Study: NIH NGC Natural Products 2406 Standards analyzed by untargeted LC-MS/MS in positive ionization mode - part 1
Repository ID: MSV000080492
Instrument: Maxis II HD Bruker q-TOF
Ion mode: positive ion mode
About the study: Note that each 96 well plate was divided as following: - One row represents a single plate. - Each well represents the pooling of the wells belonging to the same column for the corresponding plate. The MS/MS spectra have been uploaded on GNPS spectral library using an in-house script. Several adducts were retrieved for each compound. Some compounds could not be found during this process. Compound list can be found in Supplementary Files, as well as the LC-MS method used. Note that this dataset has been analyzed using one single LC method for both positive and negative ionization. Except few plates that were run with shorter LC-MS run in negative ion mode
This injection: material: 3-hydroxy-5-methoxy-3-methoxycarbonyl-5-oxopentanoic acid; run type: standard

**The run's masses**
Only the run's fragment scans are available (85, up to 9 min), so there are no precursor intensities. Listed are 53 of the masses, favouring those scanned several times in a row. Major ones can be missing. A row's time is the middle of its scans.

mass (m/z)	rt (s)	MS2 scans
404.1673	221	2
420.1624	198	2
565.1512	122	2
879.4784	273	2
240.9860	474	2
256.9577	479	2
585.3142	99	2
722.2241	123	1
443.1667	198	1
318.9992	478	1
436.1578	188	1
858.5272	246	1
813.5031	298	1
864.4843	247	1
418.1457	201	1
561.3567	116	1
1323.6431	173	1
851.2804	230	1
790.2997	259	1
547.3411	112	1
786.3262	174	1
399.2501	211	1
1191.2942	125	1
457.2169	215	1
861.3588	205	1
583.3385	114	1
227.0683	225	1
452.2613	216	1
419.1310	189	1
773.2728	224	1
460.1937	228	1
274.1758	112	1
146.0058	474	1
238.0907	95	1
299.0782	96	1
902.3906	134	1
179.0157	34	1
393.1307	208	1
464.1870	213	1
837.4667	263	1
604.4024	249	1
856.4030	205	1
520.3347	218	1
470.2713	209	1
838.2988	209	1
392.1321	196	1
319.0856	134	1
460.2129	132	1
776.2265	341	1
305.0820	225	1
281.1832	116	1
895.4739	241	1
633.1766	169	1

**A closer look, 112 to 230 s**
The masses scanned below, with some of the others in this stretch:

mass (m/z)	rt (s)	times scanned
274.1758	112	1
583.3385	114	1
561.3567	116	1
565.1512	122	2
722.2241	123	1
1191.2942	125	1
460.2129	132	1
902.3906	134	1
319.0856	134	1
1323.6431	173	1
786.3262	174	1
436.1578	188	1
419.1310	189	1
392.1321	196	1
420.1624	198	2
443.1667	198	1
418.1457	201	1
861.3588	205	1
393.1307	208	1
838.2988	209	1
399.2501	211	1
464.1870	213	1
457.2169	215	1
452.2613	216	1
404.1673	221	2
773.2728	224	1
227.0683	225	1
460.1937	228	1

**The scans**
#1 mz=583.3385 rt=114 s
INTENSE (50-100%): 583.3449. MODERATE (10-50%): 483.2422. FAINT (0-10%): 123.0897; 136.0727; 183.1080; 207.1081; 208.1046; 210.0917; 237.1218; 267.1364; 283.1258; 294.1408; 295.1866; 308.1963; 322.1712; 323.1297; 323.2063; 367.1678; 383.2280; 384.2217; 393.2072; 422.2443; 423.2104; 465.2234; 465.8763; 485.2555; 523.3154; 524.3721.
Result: Tentatively deferoxamine, CC(=O)N(O)CCCCCNC(=O)CCC(=O)N(O)CCCCCNC(=O)CCC(=O)N(O)CCCCCN (C25H48N6O8, [M+Na]+). Likely class: Fatty Acyls.
Peaks:
- 123.0897 = C5H12N2Na+
- 183.1080 = C4H15N4O4+
- 210.0917 = C14H12NO+
- 367.1678 = C13H24N6NaO5+
- 465.2234 = C21H34N2NaO8+
- 483.2422 = C20H36N4NaO8+
- 583.3449 = C25H48N6NaO8+ precursor
Chance of each structure for C25H48N6O8 [M+Na]+:
- 0.64 deferoxamine, CC(=O)N(O)CCCCCNC(=O)CCC(=O)N(O)CCCCCNC(=O)CCC(=O)N(O)CCCCCN
- 0.09 CCCC(CNC(=O)CCC(=O)N(O)CCCCCN)N(O)C(=O)CCC(=O)NCCCCCN(O)C(C)=O
- 0.05 CC(=O)N(O)CCCCCNC(=O)CCC(=O)N(O)CCCCCN(CCCCCN)C(=O)CCC(=O)NO
- 0.22 something else

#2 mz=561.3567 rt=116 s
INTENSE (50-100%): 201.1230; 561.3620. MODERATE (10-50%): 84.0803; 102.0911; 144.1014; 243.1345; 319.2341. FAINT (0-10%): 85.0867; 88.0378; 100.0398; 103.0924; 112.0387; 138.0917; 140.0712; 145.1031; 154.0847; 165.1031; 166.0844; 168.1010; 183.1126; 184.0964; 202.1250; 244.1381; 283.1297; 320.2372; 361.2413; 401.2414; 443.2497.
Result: Elutes with scan 1, and together they fit one molecule, C25H48N6O8, as [M+Na]+ there and [M+H]+ here. [M+H]+ of C25H48N6O8, probably deferoxamine, CC(=O)N(O)CCCCCNC(=O)CCC(=O)N(O)CCCCCNC(=O)CCC(=O)N(O)CCCCCN. Likely class: Fatty Acyls.
Peaks:
- 84.0803 = C5H10N+
- 100.0398 = C4H6NO2+
- 102.0911 = C5H12NO+
- 112.0387 = C5H6NO2+
- 138.0917 = C8H12NO+
- 144.1014 = C7H14NO2+
- 165.1031 = C9H13N2O+
- 183.1126 = C9H15N2O2+
- 184.0964 = C9H14NO3+
- 201.1230 = C9H17N2O3+
- 319.2341 = C14H31N4O4+
- 443.2497 = C20H35N4O7+
- 561.3620 = C25H49N6O8+ precursor
Chance of each structure for C25H48N6O8 [M+H]+:
- 0.84 deferoxamine, CC(=O)N(O)CCCCCNC(=O)CCC(=O)N(O)CCCCCNC(=O)CCC(=O)N(O)CCCCCN
- 0.16 something else

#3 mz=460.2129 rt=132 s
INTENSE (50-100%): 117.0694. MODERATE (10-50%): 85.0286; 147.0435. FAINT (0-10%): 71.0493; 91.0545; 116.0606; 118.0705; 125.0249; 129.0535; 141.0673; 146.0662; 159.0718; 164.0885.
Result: [M+NH4]+ of C21H30O10; a weak lead is CC1OC(OCC2OC(OCC=Cc3ccccc3)C(O)C(O)C2O)C(O)C(O)C1O or something close to it.
Peaks:
- 71.0493 = C4H7O+
- 85.0286 = C4H5O2+
- 91.0545 = C7H7+
- 117.0694 = C9H9+
- 125.0249 = C6H5O3+
- 129.0535 = C6H9O3+
- 147.0435 = C9H7O2+
Chance of each structure for C21H30O10 [M+NH4]+:
- 0.33 CC1OC(OCC2OC(OCC=Cc3ccccc3)C(O)C(O)C2O)C(O)C(O)C1O
- 0.67 something else

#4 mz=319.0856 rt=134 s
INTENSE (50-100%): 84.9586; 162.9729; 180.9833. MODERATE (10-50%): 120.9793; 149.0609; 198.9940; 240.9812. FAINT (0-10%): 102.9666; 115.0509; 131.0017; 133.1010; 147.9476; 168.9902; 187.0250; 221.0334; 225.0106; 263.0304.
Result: Likely calcium adduct ion: CaC7H23N2O7S+.

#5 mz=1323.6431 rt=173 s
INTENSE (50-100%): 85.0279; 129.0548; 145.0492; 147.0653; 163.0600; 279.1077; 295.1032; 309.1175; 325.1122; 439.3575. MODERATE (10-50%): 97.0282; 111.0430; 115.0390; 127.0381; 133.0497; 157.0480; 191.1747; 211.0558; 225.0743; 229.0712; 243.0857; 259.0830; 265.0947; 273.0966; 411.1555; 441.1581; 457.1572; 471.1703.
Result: Likely CC1OC(OC2CCC3(C)C(CCC4(C)C3CC=C3C5CC(C)(C)CCC5(C(=O)OC5OC(CO)C(OC6OC(COC7OCC(O)C(O)C7O)C(O)C(O)C6O)C(O)C5O)CCC34C)C2(C)C)C(O)C(O)C1OC1OCC(OC2OCC(O)C(O)C2O)C(O)C1O or a close isomer (C63H102O29, [M+H]+). Likely class: Prenol lipids.
Peaks:
- 85.0279 = C4H5O2+
- 97.0282 = C5H5O2+
- 111.0430 = C6H7O2+
- 115.0390 = C5H7O3+
- 127.0381 = C6H7O3+
- 129.0548 = C6H9O3+
- 133.0497 = C5H9O4+
- 145.0492 = C6H9O4+
- 147.0653 = C6H11O4+
- 157.0480 = C7H9O4+
- 163.0600 = C6H11O5+
- 225.0743 = C11H13O5+
- 229.0712 = C10H13O6+
- 243.0857 = C11H15O6+
- 259.0830 = C11H15O7+
- 265.0947 = C10H17O8+
- 273.0966 = C12H17O7+
- 279.1077 = C11H19O8+
- 295.1032 = C11H19O9+
- 309.1175 = C12H21O9+
- 325.1122 = C12H21O10+
- 411.1555 = C27H23O4+
- 439.3575 = C30H47O2+
Chance of each structure for C63H102O29 [M+H]+:
- 0.22 CC1OC(OC2CCC3(C)C(CCC4(C)C3CC=C3C5CC(C)(C)CCC5(C(=O)OC5OC(CO)C(OC6OC(COC7OCC(O)C(O)C7O)C(O)C(O)C6O)C(O)C5O)CCC34C)C2(C)C)C(O)C(O)C1OC1OCC(OC2OCC(O)C(O)C2O)C(O)C1O
- 0.19 CC1OC(OC2C(OC(=O)C34CCC(C)(C)CC3C3=CCC5C6(C)CCC(OC7OC(CO)C(O)C(O)C7OC7OC(CO)C(O)C(O)C7O)C(C)(C)C6CCC5(C)C3(C)CC4)OCC(O)C2O)C(O)C(O)C1OC1OCC(O)C(OC2OCC(O)C(O)C2O)C1O
- 0.13 Mimonoside B, CC1OC(OC2C(OC3C(O)C(OC4C(OC5CCC6(C)C(CCC7(C)C6CC=C6C8CC(C)(C)CCC8(C(=O)O)CCC67C)C5(C)C)OC(CO)C(OC5OCC(O)C(O)C5O)C4O)OC(C4OCC(O)C(O)C4O)C3O)OC(CO)C(O)C2O)C(O)C(O)C1O
- 0.07 CC1OC(OC2CCC3(C)C(CCC4(C)C3CC=C3C5CC(C)(C)CCC5(C(=O)OC5OC(CO)C(OC6OCC(OC7OCC(O)C(O)C7O)C(O)C6O)C(O)C5O)CCC34C)C2(C)C)C(O)C(O)C1OC1OC(CO)C(O)C(OC2OCC(O)C(O)C2O)C1O
- 0.06 CC1OC(OC2CCC3(C)C(CCC4(C)C3CC=C3C5CC(C)(C)CCC5(C(=O)OC5OC(CO)C(OC6OCC(OC7OC(CO)C(O)C(O)C7O)C(OC7OCC(O)C(O)C7O)C6O)C(O)C5O)CCC34C)C2(C)C)C(O)C(O)C1OC1OCC(O)C(O)C1O
- 0.33 something else

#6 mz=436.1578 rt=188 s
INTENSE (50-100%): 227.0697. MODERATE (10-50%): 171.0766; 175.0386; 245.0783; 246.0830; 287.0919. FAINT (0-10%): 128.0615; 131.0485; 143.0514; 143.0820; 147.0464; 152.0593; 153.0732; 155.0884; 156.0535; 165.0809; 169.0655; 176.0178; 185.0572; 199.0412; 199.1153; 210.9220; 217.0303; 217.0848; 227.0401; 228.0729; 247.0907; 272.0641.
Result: Ion C21H26NO9+, likely [M+NH4]+ of C21H22O9; structure open. Likely class: Coumarins and derivatives.
Peaks:
- 175.0386 = C10H7O3+
- 217.0848 = C13H13O3+
- 227.0401 = C6H11O9+
- 227.0697 = C14H11O3+
- 245.0783 = C14H13O4+
- 287.0919 = C16H15O5+

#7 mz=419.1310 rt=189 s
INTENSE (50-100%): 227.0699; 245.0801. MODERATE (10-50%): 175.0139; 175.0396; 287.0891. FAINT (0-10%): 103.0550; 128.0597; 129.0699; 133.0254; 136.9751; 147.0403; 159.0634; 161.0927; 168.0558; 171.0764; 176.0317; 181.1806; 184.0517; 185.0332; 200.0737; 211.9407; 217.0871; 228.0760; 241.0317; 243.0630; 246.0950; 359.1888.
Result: Elutes with scan 6, and together they fit one molecule, C21H22O9, as [M+NH4]+ there and [M+H]+ here. So this ion is probably C21H23O9+.
Peaks:
- 103.0550 = C8H7+
- 129.0699 = C10H9+
- 175.0396 = C10H7O3+
- 217.0871 = C13H13O3+
- 227.0699 = C14H11O3+
- 243.0630 = C14H11O4+
- 245.0801 = C14H13O4+
- 287.0891 = C16H15O5+

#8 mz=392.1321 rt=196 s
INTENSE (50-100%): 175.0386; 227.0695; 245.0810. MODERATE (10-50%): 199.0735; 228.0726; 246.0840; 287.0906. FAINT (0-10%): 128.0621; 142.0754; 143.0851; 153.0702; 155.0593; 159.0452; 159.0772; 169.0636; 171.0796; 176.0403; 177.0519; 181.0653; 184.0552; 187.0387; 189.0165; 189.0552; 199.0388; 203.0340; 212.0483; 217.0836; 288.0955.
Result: Ion C19H22NO8+, likely [M+NH4]+ of C19H18O8; structure open. Likely class: Coumarins and derivatives.
Peaks:
- 143.0851 = C11H11+
- 153.0702 = C12H9+
- 171.0796 = C12H11O+
- 175.0386 = C10H7O3+
- 181.0653 = C13H9O+
- 189.0552 = C11H9O3+
- 199.0388 = C12H7O3+
- 199.0735 = C13H11O2+
- 217.0836 = C13H13O3+
- 227.0695 = C14H11O3+
- 245.0810 = C14H13O4+
- 287.0906 = C16H15O5+
Chance of each structure for C19H18O8 [M+NH4]+:
- 0.07 C=C(OC1c2c(ccc3ccc(=O)oc23)OC(C)(C)C1OC(C)=O)C(=O)O (in silico)
- 0.05 CC(=O)OC1C(OC(=O)C(C)=O)c2c(ccc3ccc(=O)oc23)OC1(C)C (in silico)
- 0.88 something else

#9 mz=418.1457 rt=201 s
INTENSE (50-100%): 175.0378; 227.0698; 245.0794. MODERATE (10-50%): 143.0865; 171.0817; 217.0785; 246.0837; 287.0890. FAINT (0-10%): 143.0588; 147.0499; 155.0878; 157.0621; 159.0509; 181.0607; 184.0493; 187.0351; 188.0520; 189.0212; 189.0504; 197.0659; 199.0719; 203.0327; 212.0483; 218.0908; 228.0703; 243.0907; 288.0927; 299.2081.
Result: Tentative composition C21H24NO8+.
Peaks:
- 143.0865 = C11H11+
- 171.0817 = C12H11O+
- 175.0378 = C10H7O3+
- 227.0698 = C14H11O3+
- 245.0794 = C14H13O4+
- 287.0890 = C16H15O5+

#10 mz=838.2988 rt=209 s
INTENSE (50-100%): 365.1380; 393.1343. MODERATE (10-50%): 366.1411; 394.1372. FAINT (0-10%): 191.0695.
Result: Tentatively COc1c2c(cc3oc4c(CCC(C)(C)O)ccc(O)c4c(=O)c13)OC1OC=CC21 (C23H22O7, [2M+NH4]+). This ion alone may not settle the call.
Peaks:
- 191.0695 = C11H11O3+
- 365.1380 = C22H21O5+
- 393.1343 = C23H21O6+

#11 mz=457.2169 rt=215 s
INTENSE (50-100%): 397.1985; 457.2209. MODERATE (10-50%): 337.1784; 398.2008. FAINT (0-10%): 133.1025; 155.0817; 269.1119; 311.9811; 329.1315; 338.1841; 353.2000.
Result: Tentative composition C24H34NaO7+.
Peaks:
- 353.2000 = C19H29O6+
- 397.1985 = C22H30NaO5+ (C2H4O2 lost)
- 457.2209 = C24H34NaO7+ precursor

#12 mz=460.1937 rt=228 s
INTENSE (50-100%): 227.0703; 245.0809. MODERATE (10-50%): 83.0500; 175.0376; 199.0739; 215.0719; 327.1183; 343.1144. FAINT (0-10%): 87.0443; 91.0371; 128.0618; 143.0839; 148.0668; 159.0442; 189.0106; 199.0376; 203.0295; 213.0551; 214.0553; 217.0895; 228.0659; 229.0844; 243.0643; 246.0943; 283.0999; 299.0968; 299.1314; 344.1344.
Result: Ion C24H30NO8+, likely [M+NH4]+ of C24H26O8; structure open.
Peaks:
- 83.0500 = C5H7O+
- 87.0443 = C4H7O2+
- 143.0839 = C11H11+
- 175.0376 = C10H7O3+
- 199.0376 = C12H7O3+
- 199.0739 = C13H11O2+
- 213.0551 = C13H9O3+
- 215.0719 = C13H11O3+
- 227.0703 = C14H11O3+
- 228.0659 = C13H10NO3+
- 229.0844 = C14H13O3+
- 243.0643 = C14H11O4+
- 245.0809 = C14H13O4+
- 283.0999 = C17H15O4+
- 343.1144 = C19H19O6+
- 344.1344 = C15H22NO8+
Chance of each structure for C24H26O8 [M+NH4]+:
- 0.10 CC=C(C)C(=O)OC1C(OC(=O)C2(C)OC2C)c2c(ccc3ccc(=O)oc23)OC1(C)C
- 0.90 something else

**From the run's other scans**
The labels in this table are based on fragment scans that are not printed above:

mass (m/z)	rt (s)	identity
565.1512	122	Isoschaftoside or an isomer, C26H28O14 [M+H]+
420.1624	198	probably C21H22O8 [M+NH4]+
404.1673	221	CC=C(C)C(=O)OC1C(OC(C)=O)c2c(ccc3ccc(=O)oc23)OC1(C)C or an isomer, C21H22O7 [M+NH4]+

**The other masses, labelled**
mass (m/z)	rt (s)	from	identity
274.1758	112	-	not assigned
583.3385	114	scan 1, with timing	probably [M+Na]+ of the molecule that gives 561.3567 (likely deferoxamine)
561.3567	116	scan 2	likely deferoxamine, C25H48N6O8 [M+H]+
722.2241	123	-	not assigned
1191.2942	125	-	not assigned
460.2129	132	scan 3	tentatively CC1OC(OCC2OC(OCC=Cc3ccccc3)C(O)C(O)C2O)C(O)C(O)C1O or an isomer, C21H30O10 [M+NH4]+
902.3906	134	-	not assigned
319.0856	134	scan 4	probably a calcium adduct ion
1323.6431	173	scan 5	likely CC1OC(OC2CCC3(C)C(CCC4(C)C3CC=C3C5CC(C)(C)CCC5(C(=O)OC5OC(CO)C(OC6OC(COC7OCC(O)C(O)C7O)C(O)C(O)C6O)C(O)C5O)CCC34C)C2(C)C)C(O)C(O)C1OC1OCC(OC2OCC(O)C(O)C2O)C(O)C1O or an isomer, C63H102O29 [M+H]+
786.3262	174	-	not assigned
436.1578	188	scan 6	probably C21H22O9 [M+NH4]+
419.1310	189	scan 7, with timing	probably [M+H]+ of the molecule that gives 436.1578 (C21H22O9)
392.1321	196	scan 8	probably C19H18O8 [M+NH4]+
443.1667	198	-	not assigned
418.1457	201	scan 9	tentatively C21H24NO8+
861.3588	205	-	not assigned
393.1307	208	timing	probably [M+H-H2O]+ of the molecule that gives 838.2988 (C23H22O7)
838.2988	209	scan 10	tentatively COc1c2c(cc3oc4c(CCC(C)(C)O)ccc(O)c4c(=O)c13)OC1OC=CC21, C23H22O7 [2M+NH4]+
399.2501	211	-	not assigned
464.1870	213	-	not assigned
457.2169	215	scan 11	tentatively C24H34NaO7+
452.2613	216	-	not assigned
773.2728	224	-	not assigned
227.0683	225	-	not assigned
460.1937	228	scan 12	probably C24H26O8 [M+NH4]+

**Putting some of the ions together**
- At 116 s, 2 masses probably come from one molecule, likely deferoxamine (C25H48N6O8): 561.3567 [M+H]+ and 583.3385 [M+Na]+.
- At 188 s, 2 masses probably come from one molecule, C21H22O9: 436.1578 [M+NH4]+ and 419.1310 [M+H]+.
- At 209 s, 2 masses probably come from one molecule, tentatively COc1c2c(cc3oc4c(CCC(C)(C)O)ccc(O)c4c(=O)c13)OC1OC=CC21 (C23H22O7): 838.2988 [2M+NH4]+ and 393.1307 [M+H-H2O]+.